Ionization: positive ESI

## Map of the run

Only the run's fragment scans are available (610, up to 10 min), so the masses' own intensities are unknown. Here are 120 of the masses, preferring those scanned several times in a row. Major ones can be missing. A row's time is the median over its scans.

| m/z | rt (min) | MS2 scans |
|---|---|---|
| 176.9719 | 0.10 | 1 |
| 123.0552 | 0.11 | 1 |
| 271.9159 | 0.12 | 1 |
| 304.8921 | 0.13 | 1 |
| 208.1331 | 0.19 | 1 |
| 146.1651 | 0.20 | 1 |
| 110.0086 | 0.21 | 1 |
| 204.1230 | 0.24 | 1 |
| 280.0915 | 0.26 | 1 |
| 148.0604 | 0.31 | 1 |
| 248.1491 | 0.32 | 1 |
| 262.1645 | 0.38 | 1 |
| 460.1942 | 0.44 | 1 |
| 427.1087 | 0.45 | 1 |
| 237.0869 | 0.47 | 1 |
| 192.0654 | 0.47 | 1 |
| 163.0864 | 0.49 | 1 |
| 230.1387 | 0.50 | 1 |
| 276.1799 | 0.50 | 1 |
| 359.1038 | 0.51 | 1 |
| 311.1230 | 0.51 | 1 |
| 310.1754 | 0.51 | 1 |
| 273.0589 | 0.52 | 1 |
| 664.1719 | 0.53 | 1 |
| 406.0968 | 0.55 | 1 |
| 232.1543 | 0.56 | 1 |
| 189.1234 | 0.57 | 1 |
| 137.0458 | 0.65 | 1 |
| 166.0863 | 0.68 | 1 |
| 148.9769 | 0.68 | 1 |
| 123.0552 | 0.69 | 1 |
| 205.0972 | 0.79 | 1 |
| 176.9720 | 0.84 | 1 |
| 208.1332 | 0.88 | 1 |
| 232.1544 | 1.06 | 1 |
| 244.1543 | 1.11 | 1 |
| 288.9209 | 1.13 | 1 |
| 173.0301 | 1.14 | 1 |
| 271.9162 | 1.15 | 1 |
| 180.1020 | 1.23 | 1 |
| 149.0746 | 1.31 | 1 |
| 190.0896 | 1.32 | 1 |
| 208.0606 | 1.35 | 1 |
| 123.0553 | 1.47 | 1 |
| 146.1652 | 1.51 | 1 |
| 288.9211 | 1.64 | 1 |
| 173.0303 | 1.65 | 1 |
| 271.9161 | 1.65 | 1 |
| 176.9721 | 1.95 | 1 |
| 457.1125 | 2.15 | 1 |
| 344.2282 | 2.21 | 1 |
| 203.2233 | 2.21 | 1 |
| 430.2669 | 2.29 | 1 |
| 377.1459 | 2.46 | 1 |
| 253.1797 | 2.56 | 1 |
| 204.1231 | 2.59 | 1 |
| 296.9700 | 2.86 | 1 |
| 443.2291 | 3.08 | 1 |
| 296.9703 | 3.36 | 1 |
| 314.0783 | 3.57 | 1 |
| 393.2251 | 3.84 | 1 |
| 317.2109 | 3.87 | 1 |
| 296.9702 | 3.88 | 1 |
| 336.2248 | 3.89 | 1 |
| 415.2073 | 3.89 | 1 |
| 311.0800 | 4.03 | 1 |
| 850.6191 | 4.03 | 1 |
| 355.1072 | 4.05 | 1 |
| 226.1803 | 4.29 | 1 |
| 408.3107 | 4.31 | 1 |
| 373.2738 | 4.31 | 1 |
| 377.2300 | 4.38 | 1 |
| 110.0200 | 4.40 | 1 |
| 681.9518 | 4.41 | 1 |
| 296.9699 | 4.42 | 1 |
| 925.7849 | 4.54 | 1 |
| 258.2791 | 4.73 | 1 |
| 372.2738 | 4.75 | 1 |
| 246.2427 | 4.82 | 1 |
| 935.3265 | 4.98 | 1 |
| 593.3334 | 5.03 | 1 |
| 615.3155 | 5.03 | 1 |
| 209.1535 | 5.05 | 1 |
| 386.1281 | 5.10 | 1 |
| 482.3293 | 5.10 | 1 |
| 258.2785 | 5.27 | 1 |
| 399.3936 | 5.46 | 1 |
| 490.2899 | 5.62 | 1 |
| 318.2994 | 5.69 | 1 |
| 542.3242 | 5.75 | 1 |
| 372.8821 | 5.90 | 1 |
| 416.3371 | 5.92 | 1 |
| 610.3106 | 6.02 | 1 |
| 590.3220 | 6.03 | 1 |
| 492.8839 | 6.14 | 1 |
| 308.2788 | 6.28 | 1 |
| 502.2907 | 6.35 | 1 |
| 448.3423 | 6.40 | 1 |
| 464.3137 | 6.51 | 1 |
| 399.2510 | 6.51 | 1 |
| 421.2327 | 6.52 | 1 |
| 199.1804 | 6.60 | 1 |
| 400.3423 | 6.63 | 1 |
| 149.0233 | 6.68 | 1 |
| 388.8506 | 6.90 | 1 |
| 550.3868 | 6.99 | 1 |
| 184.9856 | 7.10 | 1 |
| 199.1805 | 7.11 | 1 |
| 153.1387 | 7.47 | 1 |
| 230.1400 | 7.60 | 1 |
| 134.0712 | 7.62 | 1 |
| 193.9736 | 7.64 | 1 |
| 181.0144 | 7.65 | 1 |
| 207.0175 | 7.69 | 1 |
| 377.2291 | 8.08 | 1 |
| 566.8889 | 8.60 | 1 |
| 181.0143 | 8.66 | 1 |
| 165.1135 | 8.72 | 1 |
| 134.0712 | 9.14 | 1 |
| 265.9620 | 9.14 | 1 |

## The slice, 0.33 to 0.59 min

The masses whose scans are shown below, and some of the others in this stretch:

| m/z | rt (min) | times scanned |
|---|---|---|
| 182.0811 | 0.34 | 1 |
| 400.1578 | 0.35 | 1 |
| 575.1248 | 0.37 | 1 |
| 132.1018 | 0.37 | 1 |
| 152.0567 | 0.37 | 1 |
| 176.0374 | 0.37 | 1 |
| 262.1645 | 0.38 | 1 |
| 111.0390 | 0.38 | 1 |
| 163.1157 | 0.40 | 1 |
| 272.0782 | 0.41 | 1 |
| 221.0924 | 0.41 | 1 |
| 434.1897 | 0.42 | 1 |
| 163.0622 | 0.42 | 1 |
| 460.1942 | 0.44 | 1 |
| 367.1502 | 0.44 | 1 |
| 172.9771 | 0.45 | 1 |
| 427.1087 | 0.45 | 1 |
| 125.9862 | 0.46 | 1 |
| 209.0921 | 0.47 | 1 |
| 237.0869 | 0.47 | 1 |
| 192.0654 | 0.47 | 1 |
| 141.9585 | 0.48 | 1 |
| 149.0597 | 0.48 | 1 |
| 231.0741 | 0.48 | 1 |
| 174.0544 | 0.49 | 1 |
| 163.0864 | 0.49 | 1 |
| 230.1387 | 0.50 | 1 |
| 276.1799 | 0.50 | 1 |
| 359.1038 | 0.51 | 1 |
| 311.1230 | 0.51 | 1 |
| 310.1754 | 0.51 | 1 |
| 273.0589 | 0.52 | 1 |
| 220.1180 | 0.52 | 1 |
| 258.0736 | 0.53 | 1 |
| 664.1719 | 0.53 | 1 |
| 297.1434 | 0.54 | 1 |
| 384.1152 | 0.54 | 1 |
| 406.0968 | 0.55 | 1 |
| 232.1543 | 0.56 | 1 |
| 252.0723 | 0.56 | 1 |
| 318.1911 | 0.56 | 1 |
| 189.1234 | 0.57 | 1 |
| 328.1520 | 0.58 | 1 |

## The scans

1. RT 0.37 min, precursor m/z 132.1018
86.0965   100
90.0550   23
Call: [M+H]+ of C6H13NO2; a weak lead is Leucine, CC(C)CC(N)C(=O)O or something close to it. Estimated probability 0.55. Likely class: Carboxylic acids and derivatives.
Peaks: m/z 90.0550 C3H8NO2+ (C3H6 lost) | m/z 86.0965 C5H12N+ (CH2O2 lost)

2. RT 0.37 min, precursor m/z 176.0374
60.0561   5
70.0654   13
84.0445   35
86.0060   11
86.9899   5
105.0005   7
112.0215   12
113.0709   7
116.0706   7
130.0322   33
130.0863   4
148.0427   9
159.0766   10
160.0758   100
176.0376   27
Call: The ion is C6H10NO3S+. Estimated probability 0.93. Likely class: Carboxylic acids and derivatives.
Peaks: m/z 176.0376 C6H10NO3S+ precursor | m/z 148.0427 C5H10NO2S+ (CO lost) | m/z 130.0322 C5H8NOS+ (CH2O2 lost) | m/z 116.0706 C5H10NO2+ (COS lost) | m/z 112.0215 C5H6NS+ (CH2O2 + H2O lost) | m/z 105.0005 C3H5O2S+ (C3H5NO lost) | m/z 86.9899 C3H3OS+ (C3H7NO2 lost) | m/z 86.0060 C3H4NS+ (C3H6O3 lost) | m/z 84.0445 C4H6NO+ (C2H4O2S lost) | m/z 70.0654 C4H8N+

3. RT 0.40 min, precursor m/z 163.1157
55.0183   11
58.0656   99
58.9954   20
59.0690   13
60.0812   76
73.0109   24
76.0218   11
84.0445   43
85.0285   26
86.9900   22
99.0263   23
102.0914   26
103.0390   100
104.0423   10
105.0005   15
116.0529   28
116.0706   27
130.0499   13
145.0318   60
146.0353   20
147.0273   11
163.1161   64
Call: The ion is C7H16NO3+. Estimated probability 0.93. Likely class: Organonitrogen compounds. The selected precursor is its M+1 isotope peak.

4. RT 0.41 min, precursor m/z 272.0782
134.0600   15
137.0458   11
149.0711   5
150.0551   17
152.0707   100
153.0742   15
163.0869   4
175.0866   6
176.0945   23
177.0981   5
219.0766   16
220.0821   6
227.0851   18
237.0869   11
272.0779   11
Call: Fragments with one fitting formula: 152.0707 C8H10NO2+, 137.0458 C5H5N4O+. No formula scored well. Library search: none.

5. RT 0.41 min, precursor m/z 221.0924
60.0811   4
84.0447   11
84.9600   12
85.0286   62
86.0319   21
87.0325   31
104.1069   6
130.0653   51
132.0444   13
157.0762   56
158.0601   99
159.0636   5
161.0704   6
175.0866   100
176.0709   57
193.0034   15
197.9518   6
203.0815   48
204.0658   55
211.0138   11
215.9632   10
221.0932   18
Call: Tentatively Oxindolylalanine, NC(CC1C(=O)Nc2ccccc21)C(=O)O (C11H12N2O3, [M+H]+). Estimated probability 0.56.
Peaks: m/z 221.0932 C11H13N2O3+ precursor | m/z 204.0658 C11H10NO3+ (NH3 lost) | m/z 203.0815 C11H11N2O2+ (H2O lost) | m/z 176.0709 C10H10NO2+ (CH3NO lost) | m/z 175.0866 C10H11N2O+ (CH2O2 lost) | m/z 161.0704 C9H9N2O+ (C2H4O2 lost) | m/z 158.0601 C10H8NO+ (CH5NO2 lost) | m/z 157.0762 C10H9N2+ (CH2O2 + H2O lost) | m/z 132.0444 C8H6NO+ (C3H7NO2 lost) | m/z 130.0653 C9H8N+ (C2H5NO3 lost) | m/z 85.0286 C4H5O2+ | m/z 84.0447 C4H6NO+
Chance of each structure for C11H12N2O3 [M+H]+: Oxindolylalanine, NC(CC1C(=O)Nc2ccccc21)C(=O)O (0.56) | not listed (0.44)

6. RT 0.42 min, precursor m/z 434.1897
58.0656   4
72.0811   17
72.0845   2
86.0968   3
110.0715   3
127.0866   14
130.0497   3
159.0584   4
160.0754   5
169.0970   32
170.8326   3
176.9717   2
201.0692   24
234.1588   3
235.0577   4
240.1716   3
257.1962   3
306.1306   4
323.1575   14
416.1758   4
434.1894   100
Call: Tentative composition C17H32N5O4S2+. Estimated probability 0.64.
Peaks: m/z 434.1894 C17H32N5O4S2+ precursor | m/z 323.1575 C12H27N4O2S2+ | m/z 306.1306 C12H24N3O2S2+ | m/z 240.1716 C12H22N3O2+ | m/z 169.0970 C8H13N2O2+ | m/z 160.0754 C10H10NO+ | m/z 159.0584 C6H11N2OS+ | m/z 130.0497 C5H8NO3+ | m/z 127.0866 C6H11N2O+ | m/z 110.0715 C5H8N3+ | m/z 86.0968 C5H12N+ | m/z 72.0811 C4H10N+ | m/z 58.0656 C3H8N+

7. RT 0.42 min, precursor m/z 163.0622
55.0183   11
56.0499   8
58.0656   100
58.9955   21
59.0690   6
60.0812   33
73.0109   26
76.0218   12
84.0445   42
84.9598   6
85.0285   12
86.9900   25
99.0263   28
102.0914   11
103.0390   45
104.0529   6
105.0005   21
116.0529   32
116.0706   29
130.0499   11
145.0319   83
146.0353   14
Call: Tentative composition C6H12NO2S+. The selected precursor is its M+1 isotope peak. Estimated probability 0.79.

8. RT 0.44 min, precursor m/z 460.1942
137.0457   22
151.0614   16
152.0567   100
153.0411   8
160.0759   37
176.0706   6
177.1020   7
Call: Tentatively 5-methyltetrahydrofolic acid, CN1c2c(nc(N)[nH]c2=O)NCC1CNc1ccc(C(=O)NC(CCC(=O)O)C(=O)O)cc1 (C20H25N7O6, [M+H]+). A better scan would help confirm this. Estimated probability 0.53.
Peaks: m/z 177.1020 C10H13N2O+ | m/z 176.0706 C10H10NO2+ | m/z 160.0759 C10H10NO+ | m/z 153.0411 C5H5N4O2+ | m/z 152.0567 C5H6N5O+ | m/z 151.0614 C6H7N4O+ | m/z 137.0457 C5H5N4O+
Chance of each structure for C20H25N7O6 [M+H]+: 5-methyltetrahydrofolic acid, CN1c2c(nc(N)[nH]c2=O)NCC1CNc1ccc(C(=O)NC(CCC(=O)O)C(=O)O)cc1 (0.53) | Nc1nc2c(c(=O)[nH]1)NC(CCNc1ccc(C(=O)NC(CCC(=O)O)C(=O)O)cc1)CN2 (0.04) | NC1NC(=O)C2=C(NCC3CN(c4ccc(C(=O)NC(CCC(=O)O)C(=O)O)cc4)CN23)N1 (0.04) | not listed (0.39)

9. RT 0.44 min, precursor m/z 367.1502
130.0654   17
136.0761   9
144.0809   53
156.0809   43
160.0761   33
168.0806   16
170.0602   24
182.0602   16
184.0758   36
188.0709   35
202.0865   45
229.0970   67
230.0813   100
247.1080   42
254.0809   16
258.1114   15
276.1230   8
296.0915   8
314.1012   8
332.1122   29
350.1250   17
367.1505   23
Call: Losses from the precursor: H2O + NH3 to 332.1122. Formula candidates: C17H23N2O7+ 0.89. Under C17H23N2O7+: peaks explained: 332.1122 C17H18NO6+, 296.0915 C17H14NO4+, 276.1230 C15H18NO4+, 254.0809 C15H12NO3+, 247.1080 C13H15N2O3+, 230.0813 C13H12NO3+, 229.0970 C13H13N2O2+, 202.0865 C12H12NO2+, 188.0709 C11H10NO2+, 184.0758 C12H10NO+, 182.0602 C12H8NO+, 170.0602 C11H8NO+, 168.0806 C12H10N+, 160.0761 C10H10NO+, 156.0809 C11H10N+, 144.0809 C10H10N+, 136.0761 C8H10NO+, 130.0654 C9H8N+. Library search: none.

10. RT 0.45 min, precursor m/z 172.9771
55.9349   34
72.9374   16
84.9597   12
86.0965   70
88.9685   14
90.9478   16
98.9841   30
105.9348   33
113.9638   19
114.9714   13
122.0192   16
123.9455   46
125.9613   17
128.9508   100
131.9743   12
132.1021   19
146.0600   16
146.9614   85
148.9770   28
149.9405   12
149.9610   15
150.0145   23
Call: Reads as inorganic or metal-containing ion. Estimated probability 0.80.

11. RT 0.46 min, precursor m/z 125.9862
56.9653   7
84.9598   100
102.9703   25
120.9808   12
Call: Probably not a sample metabolite as such: calcium adduct ion, CaC3H4NO2+. Estimated probability 0.65.

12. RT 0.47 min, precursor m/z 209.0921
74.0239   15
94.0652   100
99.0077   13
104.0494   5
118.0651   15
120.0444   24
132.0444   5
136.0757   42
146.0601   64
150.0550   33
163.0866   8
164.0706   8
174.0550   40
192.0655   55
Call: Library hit: Kynurenine; C10H12N2O3; [M+H]+; c1ccc(N)c(C(=O)CC(N)C(=O)O)c1. Class: Organic oxygen compounds / Organooxygen compounds.
Peaks: m/z 192.0655 C10H10NO3+ (NH3 lost) | m/z 174.0550 C10H8NO2+ (H2O + NH3 lost) | m/z 164.0706 C9H10NO2+ (CH3NO lost) | m/z 163.0866 C9H11N2O+ (CH2O2 lost) | m/z 150.0550 C8H8NO2+ (C2H5NO lost) | m/z 146.0601 C9H8NO+ (CH5NO2 lost) | m/z 136.0757 C8H10NO+ (*CC(=O)c1ccccc1N) | m/z 132.0444 C8H6NO+ (C2H7NO2 lost) | m/z 120.0444 C7H6NO+ (*C(=O)c1ccccc1N) | m/z 118.0651 C8H8N+ (C2H5NO3 lost) | m/z 104.0494 C7H6N+ | m/z 99.0077 C4H3O3+ | m/z 94.0652 C6H8N+ (*c1ccccc1N) | m/z 74.0239 C2H4NO2+

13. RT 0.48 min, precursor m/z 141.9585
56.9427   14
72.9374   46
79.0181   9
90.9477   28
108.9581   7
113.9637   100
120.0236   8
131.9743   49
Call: Reads as inorganic or metal-containing ion. Estimated probability 0.80.

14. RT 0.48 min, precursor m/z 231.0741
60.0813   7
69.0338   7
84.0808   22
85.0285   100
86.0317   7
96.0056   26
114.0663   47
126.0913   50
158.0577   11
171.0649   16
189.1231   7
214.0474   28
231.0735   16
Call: Appears at about the same time as scan 12, and the two masses fit one molecule, C10H12N2O3, as [M+H]+ there and [M+Na]+ here. Likely Kynurenine, Nc1ccccc1C(=O)CC(N)C(=O)O (C10H12N2O3, [M+Na]+). Estimated probability 0.86. Likely class: Organooxygen compounds.
Peaks: m/z 231.0735 C10H12N2NaO3+ precursor | m/z 214.0474 C10H9NNaO3+ (NH3 lost) | m/z 171.0649 C9H10NNaO+• | m/z 158.0577 C8H9NNaO+ (C2H3NO2 lost) | m/z 126.0913 C7H12NO+ | m/z 96.0056 C2H3NNaO2+ | m/z 85.0285 C4H5O2+ | m/z 84.0808 C5H10N+ | m/z 69.0338 C4H5O+
Chance of each structure for C10H12N2O3 [M+Na]+: Kynurenine, Nc1ccccc1C(=O)CC(N)C(=O)O (0.86) | not listed (0.14)

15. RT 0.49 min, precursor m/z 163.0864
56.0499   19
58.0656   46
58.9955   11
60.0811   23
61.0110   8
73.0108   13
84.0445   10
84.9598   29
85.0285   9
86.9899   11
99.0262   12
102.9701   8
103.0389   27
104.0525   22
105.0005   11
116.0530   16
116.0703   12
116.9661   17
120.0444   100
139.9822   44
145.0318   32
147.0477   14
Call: Tentative composition C9H11N2O+.

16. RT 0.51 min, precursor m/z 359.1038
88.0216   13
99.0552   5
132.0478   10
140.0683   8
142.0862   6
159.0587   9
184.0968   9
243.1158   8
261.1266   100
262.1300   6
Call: Likely Phosphopantetheine, CC(C)(COP(=O)(O)O)C(O)C(=O)NCCC(=O)NCCS (C11H23N2O7PS, [M+H]+). Estimated probability 0.79. Likely class: Organic phosphoric acids and derivatives.
Peaks: m/z 261.1266 C11H21N2O3S+ (*CC(C)(C)C(O)C(=O)NCCC(=O)NCCS) | m/z 184.0968 C9H14NO3+ | m/z 159.0587 C6H11N2OS+ | m/z 142.0862 C7H12NO2+ | m/z 132.0478 C5H10NOS+ (*CCC(=O)NCCS) | m/z 99.0552 C4H7N2O+ | m/z 88.0216 C3H6NS+
Chance of each structure for C11H23N2O7PS [M+H]+: Phosphopantetheine, CC(C)(COP(=O)(O)O)C(O)C(=O)NCCC(=O)NCCS (0.79) | not listed (0.21)

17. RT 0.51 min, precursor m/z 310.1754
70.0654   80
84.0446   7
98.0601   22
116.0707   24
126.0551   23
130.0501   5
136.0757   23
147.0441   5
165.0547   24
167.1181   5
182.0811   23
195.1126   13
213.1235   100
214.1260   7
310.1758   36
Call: Likely Pro-Pro-Pro, O=C(O)C1CCCN1C(=O)C1CCCN1C(=O)C1CCCN1 or a close isomer (C15H23N3O4, [M+H]+). Estimated probability 0.76. Likely class: Polypeptides.
Peaks: m/z 310.1758 C15H24N3O4+ precursor | m/z 213.1235 C10H17N2O3+ (C5H7NO lost) | m/z 195.1126 C10H15N2O2+ | m/z 182.0811 C9H12NO3+ | m/z 167.1181 C9H15N2O+ | m/z 165.0547 C9H9O3+ | m/z 147.0441 C9H7O2+ | m/z 136.0757 C8H10NO+ | m/z 130.0501 C5H8NO3+ | m/z 126.0551 C6H8NO2+ | m/z 116.0707 C5H10NO2+ | m/z 98.0601 C5H8NO+ | m/z 84.0446 C4H6NO+ | m/z 70.0654 C4H8N+

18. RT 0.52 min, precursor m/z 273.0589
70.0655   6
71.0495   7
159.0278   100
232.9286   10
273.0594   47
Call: C10H10N4NaO4+; most likely C10H10N4O4 as [M+Na]+. No structure assigned. Another ion of the same compound would help confirm this. Estimated probability 0.84.
Peaks: m/z 273.0594 C10H10N4NaO4+ precursor | m/z 159.0278 C5H4N4NaO+ | m/z 71.0495 C4H7O+ | m/z 70.0655 C4H8N+

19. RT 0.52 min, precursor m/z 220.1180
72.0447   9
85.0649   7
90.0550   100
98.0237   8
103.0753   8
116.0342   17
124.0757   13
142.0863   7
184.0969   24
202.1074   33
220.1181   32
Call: C9H17NO5, seen as [M+H]+. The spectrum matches pantothenic acid, CC(C)(CO)C(O)C(=O)NCCC(=O)O (MSI level 2). Belongs to Organic oxygen compounds / Organooxygen compounds.
Peaks: m/z 220.1181 C9H18NO5+ precursor | m/z 202.1074 C9H16NO4+ (H2O lost) | m/z 184.0969 C9H14NO3+ (2 H2O lost) | m/z 142.0863 C7H12NO2+ (C2H6O3 lost) | m/z 124.0757 C7H10NO+ | m/z 116.0342 C4H6NO3+ (*C(=O)NCCC(=O)O) | m/z 103.0753 C5H11O2+ (*C(O)C(C)(C)CO) | m/z 98.0237 C4H4NO2+ | m/z 90.0550 C3H8NO2+ | m/z 85.0649 C5H9O+ | m/z 72.0447 C3H6NO+

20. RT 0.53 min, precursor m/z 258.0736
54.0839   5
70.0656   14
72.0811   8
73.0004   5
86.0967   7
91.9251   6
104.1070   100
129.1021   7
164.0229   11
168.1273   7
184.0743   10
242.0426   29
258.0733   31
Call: Elutes with scan 19, and the two masses fit one molecule, C9H17NO5, as [M+H]+ there and [M+K]+ here. Likely pantothenic acid, CC(C)(CO)C(O)C(=O)NCCC(=O)O (C9H17NO5, [M+K]+). Another ion of the same compound would help confirm this. Estimated probability 0.71.
Peaks: m/z 258.0733 C9H17KNO5+ precursor | m/z 242.0426 C8H13KNO5+ (CH4 lost) | m/z 104.1070 C5H14NO+ | m/z 86.0967 C5H12N+ | m/z 72.0811 C4H10N+ | m/z 70.0656 C4H8N+

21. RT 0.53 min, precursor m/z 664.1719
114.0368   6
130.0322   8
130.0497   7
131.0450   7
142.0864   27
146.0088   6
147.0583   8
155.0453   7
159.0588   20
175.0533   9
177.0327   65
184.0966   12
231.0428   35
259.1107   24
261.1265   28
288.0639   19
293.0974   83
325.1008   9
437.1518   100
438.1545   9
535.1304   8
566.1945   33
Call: Losses from the precursor: H3PO4 to 566.1945. Fragments with one fitting formula: 155.0453 C6H7N2O3+, 142.0864 C7H12NO2+, 130.0497 C5H8NO3+. No formula scored well. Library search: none.

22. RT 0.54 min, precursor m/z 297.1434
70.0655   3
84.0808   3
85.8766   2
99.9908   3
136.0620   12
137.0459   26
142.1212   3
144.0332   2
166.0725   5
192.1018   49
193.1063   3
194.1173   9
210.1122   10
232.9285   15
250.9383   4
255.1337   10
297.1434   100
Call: C14H21N2O5+; most likely C14H20N2O5 as [M+H]+. No structure assigned. Estimated probability 0.80. Likely class: Carboxylic acids and derivatives. A better scan would help confirm this.
Peaks: m/z 297.1434 C14H21N2O5+ precursor | m/z 255.1337 C12H19N2O4+ (C2H2O lost) | m/z 210.1122 C11H16NO3+ (C3H5NO2 lost) | m/z 194.1173 C11H16NO2+ | m/z 192.1018 C11H14NO2+ | m/z 84.0808 C5H10N+ | m/z 70.0655 C4H8N+
Chance of each structure for C14H20N2O5 [M+H]+: CC(=O)NC(CCCCn1cc(O)c(=O)cc1C)C(=O)O (in silico) (0.06) | CC(=O)NC(CCCCn1ccc(=O)c(O)c1C)C(=O)O (in silico) (0.04) | CC(=O)NC(CCCCNCC(=O)c1ccco1)C(=O)O (in silico) (0.03) | not listed (0.87)

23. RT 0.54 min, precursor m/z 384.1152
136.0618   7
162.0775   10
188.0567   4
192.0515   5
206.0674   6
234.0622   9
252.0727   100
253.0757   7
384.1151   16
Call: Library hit: S-N6-succinyladenosine; C14H17N5O8; [M+H]+; O=C(O)CC(Nc1ncnc2c1ncn2C1OC(CO)C(O)C1O)C(=O)O. Compound class: Nucleosides, nucleotides, and analogues / Purine nucleosides.
Peaks: m/z 384.1151 C14H18N5O8+ precursor | m/z 252.0727 C9H10N5O4+ (*n1cnc2c(NC(CC(=O)O)C(=O)O)ncnc21) | m/z 234.0622 C9H8N5O3+ | m/z 206.0674 C8H8N5O2+ | m/z 192.0515 C7H6N5O2+ | m/z 188.0567 C8H6N5O+ | m/z 162.0775 C7H8N5+ | m/z 136.0618 C5H6N5+ protonated adenine

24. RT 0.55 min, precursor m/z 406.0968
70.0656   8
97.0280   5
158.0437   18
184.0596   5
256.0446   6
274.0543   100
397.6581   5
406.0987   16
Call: Comes out with scan 23, and together they fit one molecule, C14H17N5O8, as [M+H]+ there and [M+Na]+ here. Likely S-N6-succinyladenosine, O=C(O)CC(Nc1ncnc2c1ncn2C1OC(CO)C(O)C1O)C(=O)O (C14H17N5O8, [M+Na]+). Estimated probability 0.87. Likely class: Purine nucleosides.
Peaks: m/z 406.0987 C14H17N5NaO8+ precursor | m/z 274.0543 C9H9N5NaO4+ | m/z 158.0437 C5H5N5Na+ | m/z 97.0280 C5H5O2+ | m/z 70.0656 C4H8N+
Chance of each structure for C14H17N5O8 [M+Na]+: S-N6-succinyladenosine, O=C(O)CC(Nc1ncnc2c1ncn2C1OC(CO)C(O)C1O)C(=O)O (0.87) | not listed (0.13)

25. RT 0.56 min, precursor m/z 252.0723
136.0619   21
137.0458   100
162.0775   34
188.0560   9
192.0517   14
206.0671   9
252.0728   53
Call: Tentatively 2-(9H-purin-6-ylamino)butanedioic acid, O=C(O)CC(Nc1ncnc2[nH]cnc12)C(=O)O (C9H9N5O4, [M+H]+). Estimated probability 0.61. Likely class: Carboxylic acids and derivatives.
Peaks: m/z 252.0728 C9H10N5O4+ precursor | m/z 206.0671 C8H8N5O2+ (CH2O2 lost) | m/z 192.0517 C7H6N5O2+ (C2H4O2 lost) | m/z 188.0560 C8H6N5O+ (CH2O2 + H2O lost) | m/z 162.0775 C7H8N5+ (C2H2O4 lost) | m/z 137.0458 C5H5N4O+ | m/z 136.0619 C5H6N5+
Chance of each structure for C9H9N5O4 [M+H]+: 2-(9H-purin-6-ylamino)butanedioic acid, O=C(O)CC(Nc1ncnc2[nH]cnc12)C(=O)O (0.61) | not listed (0.39)

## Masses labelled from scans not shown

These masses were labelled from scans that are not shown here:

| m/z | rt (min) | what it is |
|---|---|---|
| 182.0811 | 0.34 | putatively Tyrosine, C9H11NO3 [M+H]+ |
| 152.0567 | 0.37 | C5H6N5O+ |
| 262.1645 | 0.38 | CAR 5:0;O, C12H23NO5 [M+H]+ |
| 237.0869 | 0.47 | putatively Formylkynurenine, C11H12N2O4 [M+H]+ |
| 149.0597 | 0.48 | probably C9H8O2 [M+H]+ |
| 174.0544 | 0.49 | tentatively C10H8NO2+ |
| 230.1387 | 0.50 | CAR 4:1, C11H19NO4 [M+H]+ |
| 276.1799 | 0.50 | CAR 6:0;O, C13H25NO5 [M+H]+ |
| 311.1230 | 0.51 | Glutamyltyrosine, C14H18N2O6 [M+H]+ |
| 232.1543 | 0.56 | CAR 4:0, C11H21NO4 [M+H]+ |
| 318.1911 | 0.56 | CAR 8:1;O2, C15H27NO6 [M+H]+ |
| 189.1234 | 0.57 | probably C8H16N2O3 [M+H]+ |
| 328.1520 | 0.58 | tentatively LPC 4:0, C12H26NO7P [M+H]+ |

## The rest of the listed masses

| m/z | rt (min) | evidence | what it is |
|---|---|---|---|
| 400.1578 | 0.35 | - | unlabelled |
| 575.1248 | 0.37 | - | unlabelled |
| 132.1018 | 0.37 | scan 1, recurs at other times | tentatively Leucine or an isomer, C6H13NO2 [M+H]+ (perhaps background, or a peak's tail) |
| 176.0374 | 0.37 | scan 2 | C6H10NO3S+ |
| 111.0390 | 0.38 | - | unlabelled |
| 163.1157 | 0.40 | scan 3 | perhaps an isotope peak of C7H16NO3+ |
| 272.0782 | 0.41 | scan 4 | unlabelled |
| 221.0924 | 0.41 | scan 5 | tentatively Oxindolylalanine, C11H12N2O3 [M+H]+ |
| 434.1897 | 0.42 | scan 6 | tentatively C17H32N5O4S2+ |
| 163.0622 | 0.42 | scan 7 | perhaps an isotope peak of C6H12NO2S+ |
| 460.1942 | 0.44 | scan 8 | tentatively 5-methyltetrahydrofolic acid, C20H25N7O6 [M+H]+ |
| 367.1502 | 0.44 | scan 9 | unlabelled |
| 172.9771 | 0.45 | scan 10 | probably an inorganic or metal-containing ion |
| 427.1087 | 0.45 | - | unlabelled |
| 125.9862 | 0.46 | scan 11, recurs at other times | probably a calcium adduct ion (perhaps background, or a peak's tail) |
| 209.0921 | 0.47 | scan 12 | putatively Kynurenine, C10H12N2O3 [M+H]+ |
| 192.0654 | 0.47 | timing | probably [M+H-NH3]+ of the molecule that gives 209.0921 (putatively Kynurenine) |
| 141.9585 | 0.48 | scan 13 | probably an inorganic or metal-containing ion |
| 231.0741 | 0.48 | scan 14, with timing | probably [M+Na]+ of the molecule that gives 209.0921 (putatively Kynurenine) |
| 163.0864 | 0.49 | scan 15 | tentatively C9H11N2O+ |
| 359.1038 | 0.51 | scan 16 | likely Phosphopantetheine, C11H23N2O7PS [M+H]+ |
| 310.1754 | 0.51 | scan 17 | likely Pro-Pro-Pro or an isomer, C15H23N3O4 [M+H]+ |
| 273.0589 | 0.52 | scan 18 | probably C10H10N4O4 [M+Na]+ |
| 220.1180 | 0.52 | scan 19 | putatively pantothenic acid, C9H17NO5 [M+H]+ |
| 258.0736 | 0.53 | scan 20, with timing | probably [M+K]+ of the molecule that gives 220.1180 (putatively pantothenic acid) |
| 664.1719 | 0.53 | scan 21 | unlabelled |
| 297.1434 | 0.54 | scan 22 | probably C14H20N2O5 [M+H]+ |
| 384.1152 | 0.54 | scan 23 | putatively S-N6-succinyladenosine, C14H17N5O8 [M+H]+ |
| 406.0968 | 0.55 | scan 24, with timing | probably [M+Na]+ of the molecule that gives 384.1152 (putatively S-N6-succinyladenosine) |
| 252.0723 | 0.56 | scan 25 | tentatively 2-(9H-purin-6-ylamino)butanedioic acid, C9H9N5O4 [M+H]+ |

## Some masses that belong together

- At 0.47 min, 3 masses probably come from one molecule, putatively Kynurenine (C10H12N2O3): 209.0921 [M+H]+, 231.0741 [M+Na]+ and 192.0654 [M+H-NH3]+.
- At 0.52 min, 2 masses probably come from one molecule, putatively pantothenic acid (C9H17NO5): 220.1180 [M+H]+ and 258.0736 [M+K]+.
- At 0.54 min, 2 masses probably come from one molecule, putatively S-N6-succinyladenosine (C14H17N5O8): 384.1152 [M+H]+ and 406.0968 [M+Na]+.